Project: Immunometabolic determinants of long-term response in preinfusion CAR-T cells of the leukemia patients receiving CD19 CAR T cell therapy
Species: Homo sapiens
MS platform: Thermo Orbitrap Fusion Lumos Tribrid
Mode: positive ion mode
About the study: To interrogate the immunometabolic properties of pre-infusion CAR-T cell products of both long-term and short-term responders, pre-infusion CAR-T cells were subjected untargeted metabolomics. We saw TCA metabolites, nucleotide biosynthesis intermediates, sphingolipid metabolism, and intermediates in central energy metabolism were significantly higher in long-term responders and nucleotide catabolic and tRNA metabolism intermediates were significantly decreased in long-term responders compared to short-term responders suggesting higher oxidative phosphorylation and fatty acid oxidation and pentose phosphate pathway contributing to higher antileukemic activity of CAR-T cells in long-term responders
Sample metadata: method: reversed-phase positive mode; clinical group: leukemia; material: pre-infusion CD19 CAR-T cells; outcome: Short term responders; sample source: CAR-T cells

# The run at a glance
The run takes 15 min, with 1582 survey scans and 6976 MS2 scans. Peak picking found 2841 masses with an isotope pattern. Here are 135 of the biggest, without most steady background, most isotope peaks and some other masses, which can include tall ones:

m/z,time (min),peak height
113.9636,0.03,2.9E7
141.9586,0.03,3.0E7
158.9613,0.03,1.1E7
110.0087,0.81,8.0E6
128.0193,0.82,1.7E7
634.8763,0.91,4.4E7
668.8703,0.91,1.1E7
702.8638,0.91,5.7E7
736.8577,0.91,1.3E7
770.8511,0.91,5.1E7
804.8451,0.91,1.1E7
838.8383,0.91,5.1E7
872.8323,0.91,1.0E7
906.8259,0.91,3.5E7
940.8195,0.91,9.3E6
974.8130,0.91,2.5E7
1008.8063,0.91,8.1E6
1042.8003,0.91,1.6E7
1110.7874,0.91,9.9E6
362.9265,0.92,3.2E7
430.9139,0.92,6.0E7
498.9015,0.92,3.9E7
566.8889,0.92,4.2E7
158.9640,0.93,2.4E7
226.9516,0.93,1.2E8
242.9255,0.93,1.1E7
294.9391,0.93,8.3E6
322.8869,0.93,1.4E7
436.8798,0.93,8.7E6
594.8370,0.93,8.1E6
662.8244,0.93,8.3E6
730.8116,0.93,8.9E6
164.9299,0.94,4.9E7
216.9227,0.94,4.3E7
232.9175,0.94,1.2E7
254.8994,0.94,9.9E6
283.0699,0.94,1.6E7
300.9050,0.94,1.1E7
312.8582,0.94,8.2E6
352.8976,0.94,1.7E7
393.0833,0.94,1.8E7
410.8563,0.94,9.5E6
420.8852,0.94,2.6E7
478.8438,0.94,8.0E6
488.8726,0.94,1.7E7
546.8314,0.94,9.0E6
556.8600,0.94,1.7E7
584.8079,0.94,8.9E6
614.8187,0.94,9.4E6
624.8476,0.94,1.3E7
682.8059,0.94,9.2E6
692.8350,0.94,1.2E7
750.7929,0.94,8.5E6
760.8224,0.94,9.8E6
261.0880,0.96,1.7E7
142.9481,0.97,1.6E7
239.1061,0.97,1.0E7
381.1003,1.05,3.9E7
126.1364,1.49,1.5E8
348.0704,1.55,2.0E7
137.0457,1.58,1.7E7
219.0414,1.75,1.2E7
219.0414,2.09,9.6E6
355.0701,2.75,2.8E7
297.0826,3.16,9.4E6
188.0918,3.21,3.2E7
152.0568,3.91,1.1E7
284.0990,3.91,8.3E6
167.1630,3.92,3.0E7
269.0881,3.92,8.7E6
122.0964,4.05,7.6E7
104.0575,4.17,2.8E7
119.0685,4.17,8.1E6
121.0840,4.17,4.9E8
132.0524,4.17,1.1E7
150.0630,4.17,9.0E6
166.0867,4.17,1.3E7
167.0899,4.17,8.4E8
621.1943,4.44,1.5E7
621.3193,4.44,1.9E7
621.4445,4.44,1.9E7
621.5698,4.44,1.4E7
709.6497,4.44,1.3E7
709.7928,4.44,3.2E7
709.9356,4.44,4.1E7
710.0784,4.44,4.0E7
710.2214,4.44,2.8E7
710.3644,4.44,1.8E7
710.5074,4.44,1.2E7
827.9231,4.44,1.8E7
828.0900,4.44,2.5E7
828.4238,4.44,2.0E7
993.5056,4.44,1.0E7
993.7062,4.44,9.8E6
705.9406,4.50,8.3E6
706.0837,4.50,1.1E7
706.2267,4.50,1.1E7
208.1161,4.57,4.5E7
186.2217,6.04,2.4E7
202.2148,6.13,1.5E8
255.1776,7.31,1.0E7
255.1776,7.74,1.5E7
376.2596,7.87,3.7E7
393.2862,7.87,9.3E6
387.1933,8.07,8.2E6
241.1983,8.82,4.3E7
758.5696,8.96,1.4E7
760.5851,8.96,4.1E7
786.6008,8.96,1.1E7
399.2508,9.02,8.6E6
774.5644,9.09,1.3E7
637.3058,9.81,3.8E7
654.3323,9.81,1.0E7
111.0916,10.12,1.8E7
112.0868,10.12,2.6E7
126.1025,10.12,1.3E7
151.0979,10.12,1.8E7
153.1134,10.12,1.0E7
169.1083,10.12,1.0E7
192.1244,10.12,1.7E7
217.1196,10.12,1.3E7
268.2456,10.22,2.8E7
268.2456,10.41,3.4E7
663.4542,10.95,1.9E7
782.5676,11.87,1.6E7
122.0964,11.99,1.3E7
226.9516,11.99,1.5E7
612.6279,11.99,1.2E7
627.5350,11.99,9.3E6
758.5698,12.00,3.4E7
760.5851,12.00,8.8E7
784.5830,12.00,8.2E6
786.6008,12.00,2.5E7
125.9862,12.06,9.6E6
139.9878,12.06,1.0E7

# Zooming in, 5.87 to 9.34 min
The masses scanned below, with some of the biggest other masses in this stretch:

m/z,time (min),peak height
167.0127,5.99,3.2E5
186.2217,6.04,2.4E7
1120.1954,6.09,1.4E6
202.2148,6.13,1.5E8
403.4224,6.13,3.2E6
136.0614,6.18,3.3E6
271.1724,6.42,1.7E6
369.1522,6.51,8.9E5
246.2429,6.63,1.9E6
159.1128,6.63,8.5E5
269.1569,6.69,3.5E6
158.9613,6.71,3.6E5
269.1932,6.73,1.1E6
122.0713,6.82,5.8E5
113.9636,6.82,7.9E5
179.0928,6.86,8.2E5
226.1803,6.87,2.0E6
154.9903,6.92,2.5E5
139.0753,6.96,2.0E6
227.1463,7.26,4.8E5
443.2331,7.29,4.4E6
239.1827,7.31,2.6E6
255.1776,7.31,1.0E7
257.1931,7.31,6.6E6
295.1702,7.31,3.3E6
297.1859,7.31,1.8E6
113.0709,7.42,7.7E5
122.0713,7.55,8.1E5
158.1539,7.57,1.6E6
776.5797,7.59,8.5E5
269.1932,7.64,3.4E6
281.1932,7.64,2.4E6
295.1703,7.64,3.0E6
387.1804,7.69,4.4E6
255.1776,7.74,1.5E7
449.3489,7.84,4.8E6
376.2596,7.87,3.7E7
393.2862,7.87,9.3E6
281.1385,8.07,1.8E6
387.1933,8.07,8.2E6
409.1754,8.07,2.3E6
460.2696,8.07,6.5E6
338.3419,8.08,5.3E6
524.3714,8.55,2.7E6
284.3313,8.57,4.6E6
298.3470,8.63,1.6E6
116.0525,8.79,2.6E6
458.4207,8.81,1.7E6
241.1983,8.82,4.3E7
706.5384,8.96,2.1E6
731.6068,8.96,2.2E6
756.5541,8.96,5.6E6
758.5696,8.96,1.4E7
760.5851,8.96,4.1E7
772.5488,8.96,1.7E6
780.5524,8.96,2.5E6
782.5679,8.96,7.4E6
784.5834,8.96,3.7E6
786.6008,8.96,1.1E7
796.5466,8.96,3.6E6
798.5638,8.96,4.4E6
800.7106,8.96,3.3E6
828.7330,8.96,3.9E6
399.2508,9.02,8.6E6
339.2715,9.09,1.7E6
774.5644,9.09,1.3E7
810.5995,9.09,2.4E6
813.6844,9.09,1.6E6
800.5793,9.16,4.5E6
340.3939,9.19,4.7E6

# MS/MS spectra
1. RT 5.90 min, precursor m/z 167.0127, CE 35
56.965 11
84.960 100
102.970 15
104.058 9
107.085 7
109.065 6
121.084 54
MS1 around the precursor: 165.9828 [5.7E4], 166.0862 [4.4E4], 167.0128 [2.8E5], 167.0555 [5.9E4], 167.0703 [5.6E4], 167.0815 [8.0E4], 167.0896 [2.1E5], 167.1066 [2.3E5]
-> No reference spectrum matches. No formula scored well. The spectrum may be mixed.

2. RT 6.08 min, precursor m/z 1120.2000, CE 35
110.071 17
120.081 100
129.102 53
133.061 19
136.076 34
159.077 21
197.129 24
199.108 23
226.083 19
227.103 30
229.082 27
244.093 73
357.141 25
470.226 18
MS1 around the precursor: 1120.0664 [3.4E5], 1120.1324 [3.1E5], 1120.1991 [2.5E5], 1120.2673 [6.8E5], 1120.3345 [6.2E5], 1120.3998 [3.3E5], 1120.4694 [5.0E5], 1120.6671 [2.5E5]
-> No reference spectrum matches. No formula scored well. Fragments with one fitting formula: 159.077 C6H11N2O3+, 136.076 C8H10NO+, 129.102 C6H13N2O+, 120.081 C8H10N+, 110.071 C5H8N3+. Often a marker: 136.076 (tyrosine immonium), 120.081 (phenylalanine immonium), 110.071 (histidine immonium); isomers are possible. The spectrum may be mixed.

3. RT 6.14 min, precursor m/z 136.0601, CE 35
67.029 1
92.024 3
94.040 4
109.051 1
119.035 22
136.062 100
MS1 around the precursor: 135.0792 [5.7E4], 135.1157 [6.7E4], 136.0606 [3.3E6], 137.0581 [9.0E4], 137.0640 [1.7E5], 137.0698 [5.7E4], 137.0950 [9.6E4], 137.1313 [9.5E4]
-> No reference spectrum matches. No formula scored well. Fragments with one fitting formula: 119.035 C5H3N4+, 109.051 C4H5N4+, 94.040 C4H4N3+, 92.024 C4H2N3+, 67.029 C3H3N2+.

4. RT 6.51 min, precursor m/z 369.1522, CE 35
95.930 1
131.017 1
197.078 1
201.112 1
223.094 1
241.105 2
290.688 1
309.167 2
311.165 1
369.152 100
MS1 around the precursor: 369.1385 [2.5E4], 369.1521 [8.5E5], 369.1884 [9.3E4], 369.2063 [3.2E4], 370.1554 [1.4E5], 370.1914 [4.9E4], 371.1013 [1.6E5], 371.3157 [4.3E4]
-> Ion formula probably C16H26NaO8+. Estimated probability 0.78.
Possible structures for C16H26O8 [M+Na]+ (probability):
  6-[4-(5-carboxypentanoyloxy)butoxy]-6-oxohexanoic acid, O=C(O)CCCCC(=O)OCCCCOC(=O)CCCCC(=O)O (22%)
  other (78%)
Assigned peaks:
  m/z 369.152 C16H26NaO8+ precursor
  m/z 241.105 C10H18NaO5+
  m/z 223.094 C10H16NaO4+
  m/z 201.112 C10H17O4+
  m/z 197.078 C8H14NaO4+

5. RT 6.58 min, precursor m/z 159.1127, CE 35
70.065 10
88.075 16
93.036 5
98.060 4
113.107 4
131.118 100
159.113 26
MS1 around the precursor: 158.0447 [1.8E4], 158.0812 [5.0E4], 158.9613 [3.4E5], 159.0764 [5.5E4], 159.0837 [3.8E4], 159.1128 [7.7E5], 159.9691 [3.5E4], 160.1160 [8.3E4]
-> [M+H]+ of C7H14N2O2, probably 4-(2-hydroxyethyl)piperazine-1-carbaldehyde, O=CN1CCN(CCO)CC1. Estimated probability 0.73. Likely class: Diazinanes.
Possible structures for C7H14N2O2 [M+H]+ (probability):
  4-(2-hydroxyethyl)piperazine-1-carbaldehyde, O=CN1CCN(CCO)CC1 (73%)
  1-(2-hydroxyethyl)-3-methylpiperazin-2-one, CC1NCCN(CCO)C1=O (3%)
  other (24%)
Assigned peaks:
  m/z 159.113 C7H15N2O2+ precursor
  m/z 131.118 C6H15N2O+ (CO lost)
  m/z 113.107 C6H13N2+ (CH2O2 lost)
  m/z 98.060 C5H8NO+ (C2H7NO lost)
  m/z 88.075 C4H10NO+ (C3H5NO lost)
  m/z 70.065 C4H8N+ (C3H7NO2 lost)

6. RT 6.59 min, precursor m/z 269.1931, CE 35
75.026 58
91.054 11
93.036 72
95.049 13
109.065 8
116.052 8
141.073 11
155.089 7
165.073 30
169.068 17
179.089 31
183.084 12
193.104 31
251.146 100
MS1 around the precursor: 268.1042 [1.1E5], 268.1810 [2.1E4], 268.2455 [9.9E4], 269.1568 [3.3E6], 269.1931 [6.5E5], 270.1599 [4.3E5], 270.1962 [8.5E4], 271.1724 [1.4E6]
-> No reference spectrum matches. No formula scored well. Fragments with one fitting formula: 109.065 C7H9O+, 95.049 C6H7O+. The spectrum may be mixed.

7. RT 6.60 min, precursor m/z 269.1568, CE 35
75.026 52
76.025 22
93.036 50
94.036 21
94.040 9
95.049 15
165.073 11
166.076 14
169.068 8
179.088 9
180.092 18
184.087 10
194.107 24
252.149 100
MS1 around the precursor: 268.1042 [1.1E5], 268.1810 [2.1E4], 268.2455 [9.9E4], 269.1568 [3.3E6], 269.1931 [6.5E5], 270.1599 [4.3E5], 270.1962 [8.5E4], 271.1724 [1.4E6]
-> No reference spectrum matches. No formula scored well. Fragments with one fitting formula: 95.049 C6H7O+.

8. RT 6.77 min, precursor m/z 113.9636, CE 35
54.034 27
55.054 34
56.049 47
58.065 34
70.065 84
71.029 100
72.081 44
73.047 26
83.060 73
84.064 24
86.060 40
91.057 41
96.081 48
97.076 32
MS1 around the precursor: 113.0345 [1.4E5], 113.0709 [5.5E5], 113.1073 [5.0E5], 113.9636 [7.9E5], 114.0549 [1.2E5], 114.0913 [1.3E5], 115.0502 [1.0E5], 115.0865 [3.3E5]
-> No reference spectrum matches. No formula scored well.

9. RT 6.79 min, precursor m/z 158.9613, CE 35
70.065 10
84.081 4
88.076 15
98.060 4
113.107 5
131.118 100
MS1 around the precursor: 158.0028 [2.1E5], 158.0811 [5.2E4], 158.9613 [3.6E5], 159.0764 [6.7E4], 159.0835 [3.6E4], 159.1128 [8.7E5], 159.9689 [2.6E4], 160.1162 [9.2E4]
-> Likely iron adduct ion: FeC3H5NO3+. A better scan would help confirm this. Estimated probability 0.95. The spectrum may be mixed.

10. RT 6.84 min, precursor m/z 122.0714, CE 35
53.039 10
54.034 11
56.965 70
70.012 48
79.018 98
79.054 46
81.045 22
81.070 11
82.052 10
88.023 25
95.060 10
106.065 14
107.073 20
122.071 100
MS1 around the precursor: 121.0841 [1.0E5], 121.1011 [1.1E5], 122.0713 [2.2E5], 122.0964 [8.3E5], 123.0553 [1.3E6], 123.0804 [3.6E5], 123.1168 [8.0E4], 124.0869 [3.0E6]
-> Ion formula C6H8N3+; adduct and structure open. Another ion of the same compound would help confirm this. The spectrum may be mixed.

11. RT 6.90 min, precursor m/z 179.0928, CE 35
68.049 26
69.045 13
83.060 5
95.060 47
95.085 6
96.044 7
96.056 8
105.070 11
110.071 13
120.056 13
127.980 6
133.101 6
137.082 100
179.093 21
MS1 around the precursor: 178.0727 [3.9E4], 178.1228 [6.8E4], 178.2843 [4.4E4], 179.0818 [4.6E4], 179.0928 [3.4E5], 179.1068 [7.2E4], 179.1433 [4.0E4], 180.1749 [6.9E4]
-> C8H11N4O+; most likely C8H10N4O as [M+H]+. No structure assigned. Estimated probability 0.87.
Assigned peaks:
  m/z 179.093 C8H11N4O+ precursor
  m/z 137.082 C6H9N4+ (C2H2O lost)
  m/z 120.056 C6H6N3+ (C2H5NO lost)
  m/z 110.071 C5H8N3+ (C3H3NO lost)
  m/z 96.056 C4H6N3+ (C4H5NO lost)
  m/z 96.044 C5H6NO+ (C3H5N3 lost)
  m/z 95.060 C5H7N2+ (C3H4N2O lost)
  m/z 83.060 C4H7N2+ (C4H4N2O lost)
  m/z 69.045 C3H5N2+
  m/z 68.049 C4H6N+

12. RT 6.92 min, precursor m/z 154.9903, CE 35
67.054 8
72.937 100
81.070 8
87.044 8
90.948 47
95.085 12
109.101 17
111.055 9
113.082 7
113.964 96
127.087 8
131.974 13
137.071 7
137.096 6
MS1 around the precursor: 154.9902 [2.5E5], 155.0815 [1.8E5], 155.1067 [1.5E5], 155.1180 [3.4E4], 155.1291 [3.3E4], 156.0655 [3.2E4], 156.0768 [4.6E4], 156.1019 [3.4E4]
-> Likely iron adduct ion: FeC4H7N2O+. Estimated probability 0.93. The spectrum may be mixed.

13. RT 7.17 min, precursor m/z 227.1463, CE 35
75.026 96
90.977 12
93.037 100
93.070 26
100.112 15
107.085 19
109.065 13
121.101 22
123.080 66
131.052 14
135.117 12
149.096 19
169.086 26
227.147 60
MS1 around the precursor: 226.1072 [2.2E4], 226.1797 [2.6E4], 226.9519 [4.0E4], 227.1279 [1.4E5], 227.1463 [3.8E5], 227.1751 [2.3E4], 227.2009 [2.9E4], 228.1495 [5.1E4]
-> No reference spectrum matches. No formula scored well. Fragments with one fitting formula: 135.117 C10H15+, 123.080 C8H11O+, 121.101 C9H13+, 109.065 C7H9O+, 107.085 C8H11+, 100.112 C6H14N+, 93.070 C7H9+.

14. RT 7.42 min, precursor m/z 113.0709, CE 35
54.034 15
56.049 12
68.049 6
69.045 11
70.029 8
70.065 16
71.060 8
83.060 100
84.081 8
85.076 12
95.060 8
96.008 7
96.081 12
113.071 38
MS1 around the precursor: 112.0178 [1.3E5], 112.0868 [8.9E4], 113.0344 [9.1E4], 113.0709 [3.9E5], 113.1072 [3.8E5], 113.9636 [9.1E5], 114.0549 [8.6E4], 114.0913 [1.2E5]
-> C5H9N2O+; most likely C5H8N2O as [M+H]+. No structure assigned. Estimated probability 0.75. The spectrum may be mixed.
Assigned peaks:
  m/z 113.071 C5H9N2O+ precursor
  m/z 95.060 C5H7N2+ (H2O lost)
  m/z 85.076 C4H9N2+ (CO lost)
  m/z 83.060 C4H7N2+ (CH2O lost)
  m/z 71.060 C3H7N2+ (C2H2O lost)
  m/z 70.065 C4H8N+ (HNCO lost)
  m/z 70.029 C3H4NO+ (C2H5N lost)
  m/z 69.045 C3H5N2+ (C2H4O lost)
  m/z 68.049 C4H6N+ (CH3NO lost)
  m/z 56.049 C3H6N+ (C2H3NO lost)
  m/z 54.034 C3H4N+ (C2H5NO lost)

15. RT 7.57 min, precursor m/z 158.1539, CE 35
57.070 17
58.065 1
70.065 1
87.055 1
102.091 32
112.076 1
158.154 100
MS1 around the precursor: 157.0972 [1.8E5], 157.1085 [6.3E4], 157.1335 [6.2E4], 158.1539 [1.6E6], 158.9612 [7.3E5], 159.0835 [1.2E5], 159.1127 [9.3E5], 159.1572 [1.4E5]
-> C9H20NO+; most likely C9H19NO as [M+H]+. No structure assigned. Estimated probability 0.80.
Assigned peaks:
  m/z 158.154 C9H20NO+ precursor
  m/z 102.091 C5H12NO+ (C4H8 lost)
  m/z 70.065 C4H8N+ (C5H12O lost)
  m/z 58.065 C3H8N+
  m/z 57.070 C4H9+

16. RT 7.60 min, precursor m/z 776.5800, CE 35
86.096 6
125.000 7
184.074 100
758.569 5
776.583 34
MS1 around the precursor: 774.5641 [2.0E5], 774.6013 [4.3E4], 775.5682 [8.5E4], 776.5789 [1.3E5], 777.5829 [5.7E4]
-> Likely the lipid PC 34:1;O (C42H82NO9P, [M+H]+). Estimated probability 0.72.
Assigned peaks:
  m/z 776.583 C42H83NO9P+ precursor
  m/z 758.569 C42H81NO8P+ (H2O lost)
  m/z 184.074 C5H15NO4P+
  m/z 125.000 C2H6O4P+
  m/z 86.096 C5H12N+

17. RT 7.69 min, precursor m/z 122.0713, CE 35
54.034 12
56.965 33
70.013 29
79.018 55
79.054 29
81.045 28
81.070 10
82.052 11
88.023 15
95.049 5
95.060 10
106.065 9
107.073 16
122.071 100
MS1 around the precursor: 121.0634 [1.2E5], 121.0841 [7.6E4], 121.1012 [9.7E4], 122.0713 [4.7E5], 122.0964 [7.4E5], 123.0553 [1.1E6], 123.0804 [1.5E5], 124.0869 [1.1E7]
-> Ion formula C6H8N3+; adduct and structure open. Another ion of the same compound would help confirm this. The spectrum may be mixed.

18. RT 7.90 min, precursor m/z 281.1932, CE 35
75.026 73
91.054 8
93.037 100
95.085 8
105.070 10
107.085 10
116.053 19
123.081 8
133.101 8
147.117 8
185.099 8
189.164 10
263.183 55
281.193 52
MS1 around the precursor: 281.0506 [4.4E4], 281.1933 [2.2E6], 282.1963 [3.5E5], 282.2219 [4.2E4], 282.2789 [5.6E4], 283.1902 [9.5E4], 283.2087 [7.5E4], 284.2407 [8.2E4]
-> The ion is best explained as C17H29OS+.
Assigned peaks:
  m/z 281.193 C17H29OS+ precursor
  m/z 263.183 C17H27S+ (H2O lost)
  m/z 189.164 C14H21+ (C3H8OS lost)
  m/z 185.099 C10H17OS+ (C7H12 lost)
  m/z 147.117 C11H15+
  m/z 133.101 C10H13+
  m/z 123.081 C8H11O+
  m/z 107.085 C8H11+
  m/z 105.070 C8H9+
  m/z 95.085 C7H11+
  m/z 93.037 C3H9OS+
  m/z 91.054 C7H7+
  m/z 75.026 C3H7S+

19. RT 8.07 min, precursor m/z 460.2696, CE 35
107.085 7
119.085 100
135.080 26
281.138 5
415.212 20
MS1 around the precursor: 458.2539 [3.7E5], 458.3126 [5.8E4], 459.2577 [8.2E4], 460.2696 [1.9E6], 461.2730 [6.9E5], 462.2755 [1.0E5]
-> Precursor ion composition C26H38NO6+; no structure assigned.
Assigned peaks:
  m/z 415.212 C24H31O6+ (C2H7N lost)
  m/z 281.138 C15H21O5+
  m/z 135.080 C9H11O+
  m/z 119.085 C9H11+
  m/z 107.085 C8H11+

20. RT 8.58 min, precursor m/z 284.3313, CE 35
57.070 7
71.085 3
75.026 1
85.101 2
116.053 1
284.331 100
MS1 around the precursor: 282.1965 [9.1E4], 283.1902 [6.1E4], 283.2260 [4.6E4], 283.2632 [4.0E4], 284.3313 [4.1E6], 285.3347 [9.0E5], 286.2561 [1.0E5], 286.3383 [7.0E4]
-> Ion formula C19H42N+; adduct and structure open. Estimated probability 1.00. Likely class: Organonitrogen compounds.
Assigned peaks:
  m/z 284.331 C19H42N+ precursor
  m/z 85.101 C6H13+
  m/z 71.085 C5H11+
  m/z 57.070 C4H9+

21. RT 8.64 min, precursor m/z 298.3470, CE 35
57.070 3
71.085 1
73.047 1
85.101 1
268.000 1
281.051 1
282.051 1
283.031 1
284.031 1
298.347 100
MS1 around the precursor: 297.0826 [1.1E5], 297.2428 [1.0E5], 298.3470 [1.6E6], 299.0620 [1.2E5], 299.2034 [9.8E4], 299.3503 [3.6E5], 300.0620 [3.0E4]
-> Ion formula C20H44N+; adduct and structure open. Estimated probability 1.00. Likely class: Organonitrogen compounds.
Assigned peaks:
  m/z 298.347 C20H44N+ precursor
  m/z 85.101 C6H13+
  m/z 71.085 C5H11+
  m/z 57.070 C4H9+

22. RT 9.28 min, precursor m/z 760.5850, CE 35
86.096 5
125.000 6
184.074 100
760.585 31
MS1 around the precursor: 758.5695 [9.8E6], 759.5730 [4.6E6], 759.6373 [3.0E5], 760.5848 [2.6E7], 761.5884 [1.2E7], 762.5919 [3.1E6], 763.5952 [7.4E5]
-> C42H83NO8P+; most likely C42H82NO8P as [M+H]+. No structure assigned. Estimated probability 0.94. Likely class: Glycerophospholipids.
Assigned peaks:
  m/z 760.585 C42H83NO8P+ precursor
  m/z 184.074 C5H15NO4P+
  m/z 125.000 C2H6O4P+
  m/z 86.096 C5H12N+

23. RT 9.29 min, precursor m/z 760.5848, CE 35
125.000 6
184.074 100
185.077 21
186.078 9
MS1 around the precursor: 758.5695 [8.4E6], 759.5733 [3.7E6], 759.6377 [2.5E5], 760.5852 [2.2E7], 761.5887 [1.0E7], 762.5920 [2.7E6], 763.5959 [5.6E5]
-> Fragments are those of a phosphatidylcholine. Mass fits PC 34:1, C42H82NO8P, as [M+H]+.
Assigned peaks:
  m/z 184.074 C5H15NO4P+
  m/z 125.000 C2H6O4P+

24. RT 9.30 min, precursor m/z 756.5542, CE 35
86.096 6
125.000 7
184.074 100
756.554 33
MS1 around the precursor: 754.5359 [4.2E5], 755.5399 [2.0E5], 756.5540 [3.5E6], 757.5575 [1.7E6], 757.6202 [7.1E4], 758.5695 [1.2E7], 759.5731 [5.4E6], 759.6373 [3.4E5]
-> C42H79NO8P+; most likely C42H78NO8P as [M+H]+. No structure assigned. Estimated probability 0.95. Likely class: Glycerophospholipids.
Assigned peaks:
  m/z 756.554 C42H79NO8P+ precursor
  m/z 184.074 C5H15NO4P+
  m/z 125.000 C2H6O4P+
  m/z 86.096 C5H12N+

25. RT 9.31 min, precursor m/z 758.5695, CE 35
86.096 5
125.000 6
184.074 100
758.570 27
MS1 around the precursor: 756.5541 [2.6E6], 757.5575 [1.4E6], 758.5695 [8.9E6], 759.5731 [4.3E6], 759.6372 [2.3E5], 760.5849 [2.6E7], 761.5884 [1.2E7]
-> Lipid PC 34:2 (C42H80NO8P, [M+H]+); chains and positions are not fixed. Estimated probability 0.99.
Assigned peaks:
  m/z 758.570 C42H81NO8P+ precursor
  m/z 184.074 C5H15NO4P+
  m/z 125.000 C2H6O4P+
  m/z 86.096 C5H12N+

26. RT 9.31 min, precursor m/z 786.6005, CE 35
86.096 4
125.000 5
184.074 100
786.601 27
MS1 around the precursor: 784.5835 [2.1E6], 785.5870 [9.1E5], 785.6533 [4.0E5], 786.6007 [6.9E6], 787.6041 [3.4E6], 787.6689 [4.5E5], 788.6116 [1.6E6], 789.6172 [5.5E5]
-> Ion formula C44H85NO8P+; adduct and structure open. Estimated probability 1.00. Likely class: Glycerophospholipids.
Assigned peaks:
  m/z 786.601 C44H85NO8P+ precursor
  m/z 184.074 C5H15NO4P+
  m/z 125.000 C2H6O4P+
  m/z 86.096 C5H12N+

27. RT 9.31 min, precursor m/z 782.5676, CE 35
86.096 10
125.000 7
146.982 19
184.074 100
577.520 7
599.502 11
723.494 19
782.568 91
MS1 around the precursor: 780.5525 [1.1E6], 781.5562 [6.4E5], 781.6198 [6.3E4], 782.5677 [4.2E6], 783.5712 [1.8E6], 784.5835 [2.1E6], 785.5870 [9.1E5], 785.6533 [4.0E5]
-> Comes out with scan 23, and the two masses fit one molecule, C42H82NO8P, as [M+H]+ there and [M+Na]+ here. So this ion is probably C42H82NNaO8P+.
Assigned peaks:
  m/z 782.568 C42H82NNaO8P+ precursor
  m/z 723.494 C39H73NaO8P+ (C3H9N lost)
  m/z 577.520 C37H69O4+
  m/z 146.982 C2H5NaO4P+
  m/z 86.096 C5H12N+

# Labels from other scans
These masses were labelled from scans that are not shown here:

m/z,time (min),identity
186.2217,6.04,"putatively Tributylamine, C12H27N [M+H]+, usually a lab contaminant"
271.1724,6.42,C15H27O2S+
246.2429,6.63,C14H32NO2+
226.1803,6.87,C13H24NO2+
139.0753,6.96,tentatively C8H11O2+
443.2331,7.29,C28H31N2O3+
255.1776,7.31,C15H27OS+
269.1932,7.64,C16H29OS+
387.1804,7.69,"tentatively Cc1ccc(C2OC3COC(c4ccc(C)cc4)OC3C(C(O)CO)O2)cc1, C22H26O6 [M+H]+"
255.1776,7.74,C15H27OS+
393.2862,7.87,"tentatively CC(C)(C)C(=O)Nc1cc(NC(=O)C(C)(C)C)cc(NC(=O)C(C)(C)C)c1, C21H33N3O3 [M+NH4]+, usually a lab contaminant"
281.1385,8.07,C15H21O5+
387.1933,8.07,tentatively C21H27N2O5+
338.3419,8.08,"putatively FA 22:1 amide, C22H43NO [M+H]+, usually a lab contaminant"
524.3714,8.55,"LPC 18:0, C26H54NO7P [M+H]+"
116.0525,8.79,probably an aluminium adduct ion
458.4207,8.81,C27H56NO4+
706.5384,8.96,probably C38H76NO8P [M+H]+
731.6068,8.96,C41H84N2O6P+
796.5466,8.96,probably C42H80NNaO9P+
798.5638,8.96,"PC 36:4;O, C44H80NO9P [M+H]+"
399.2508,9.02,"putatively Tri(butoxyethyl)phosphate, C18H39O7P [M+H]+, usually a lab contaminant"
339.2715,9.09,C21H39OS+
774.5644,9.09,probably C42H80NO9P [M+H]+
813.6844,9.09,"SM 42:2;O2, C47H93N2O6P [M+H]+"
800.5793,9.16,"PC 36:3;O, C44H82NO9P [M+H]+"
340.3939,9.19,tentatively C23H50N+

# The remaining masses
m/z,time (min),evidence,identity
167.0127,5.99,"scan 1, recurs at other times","unassigned (perhaps background, or a peak's tail)"
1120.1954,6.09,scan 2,unassigned
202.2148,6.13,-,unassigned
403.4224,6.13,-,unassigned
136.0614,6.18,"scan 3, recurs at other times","unassigned (perhaps background, or a peak's tail)"
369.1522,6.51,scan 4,tentatively C16H26NaO8+
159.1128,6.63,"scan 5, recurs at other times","likely 4-(2-hydroxyethyl)piperazine-1-carbaldehyde, C7H14N2O2 [M+H]+, usually a lab contaminant (perhaps background, or a peak's tail)"
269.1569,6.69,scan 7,unassigned
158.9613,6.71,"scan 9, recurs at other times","probably an iron adduct ion (perhaps background, or a peak's tail)"
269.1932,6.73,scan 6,unassigned
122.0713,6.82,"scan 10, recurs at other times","probably C6H8N3+ (the spectrum may be mixed) (perhaps background, or a peak's tail)"
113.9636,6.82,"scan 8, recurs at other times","unassigned (perhaps background, or a peak's tail)"
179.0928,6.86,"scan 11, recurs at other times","probably C8H10N4O [M+H]+ (perhaps background, or a peak's tail)"
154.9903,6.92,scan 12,probably an iron adduct ion
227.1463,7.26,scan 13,unassigned
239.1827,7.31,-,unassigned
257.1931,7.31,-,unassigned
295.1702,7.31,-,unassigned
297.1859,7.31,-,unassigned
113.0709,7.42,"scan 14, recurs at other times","probably C5H8N2O [M+H]+ (the spectrum may be mixed) (perhaps background, or a peak's tail)"
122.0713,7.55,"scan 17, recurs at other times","probably C6H8N3+ (the spectrum may be mixed) (perhaps background, or a peak's tail)"
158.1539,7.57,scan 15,probably C9H19NO [M+H]+
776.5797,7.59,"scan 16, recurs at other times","likely PC 34:1;O, C42H82NO9P [M+H]+ (perhaps background, or a peak's tail)"
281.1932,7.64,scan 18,C17H29OS+
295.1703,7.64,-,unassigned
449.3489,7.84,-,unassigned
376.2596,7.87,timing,"probably [M+H]+ of the molecule that gives 393.2862 (C21H33N3O3), usually a lab contaminant"
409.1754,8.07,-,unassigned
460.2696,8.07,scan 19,C26H38NO6+
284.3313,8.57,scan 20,C19H42N+
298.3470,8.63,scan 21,C20H44N+
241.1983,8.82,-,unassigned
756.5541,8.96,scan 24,probably C42H78NO8P [M+H]+
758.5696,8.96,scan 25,"PC 34:2, C42H80NO8P [M+H]+"
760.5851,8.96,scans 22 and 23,"PC 34:1, C42H82NO8P [M+H]+"
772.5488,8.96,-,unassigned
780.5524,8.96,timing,probably [M+Na]+ of the molecule that gives 758.5696 (PC 34:2)
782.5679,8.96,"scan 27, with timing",probably [M+Na]+ of the molecule that gives 760.5851 (PC 34:1)
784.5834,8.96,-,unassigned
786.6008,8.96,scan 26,C44H85NO8P+
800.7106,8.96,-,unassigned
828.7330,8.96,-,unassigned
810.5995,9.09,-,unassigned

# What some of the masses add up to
- At 7.87 min, 2 masses probably come from one molecule, tentatively CC(C)(C)C(=O)Nc1cc(NC(=O)C(C)(C)C)cc(NC(=O)C(C)(C)C)c1 (C21H33N3O3), usually a lab contaminant: 393.2862 [M+NH4]+ and 376.2596 [M+H]+.
- At 8.96 min, 2 masses probably come from one molecule, PC 34:1 (C42H82NO8P): 760.5851 [M+H]+ and 782.5679 [M+Na]+.
- At 8.96 min, 2 masses probably come from one molecule, PC 34:2 (C42H80NO8P): 758.5696 [M+H]+ and 780.5524 [M+Na]+.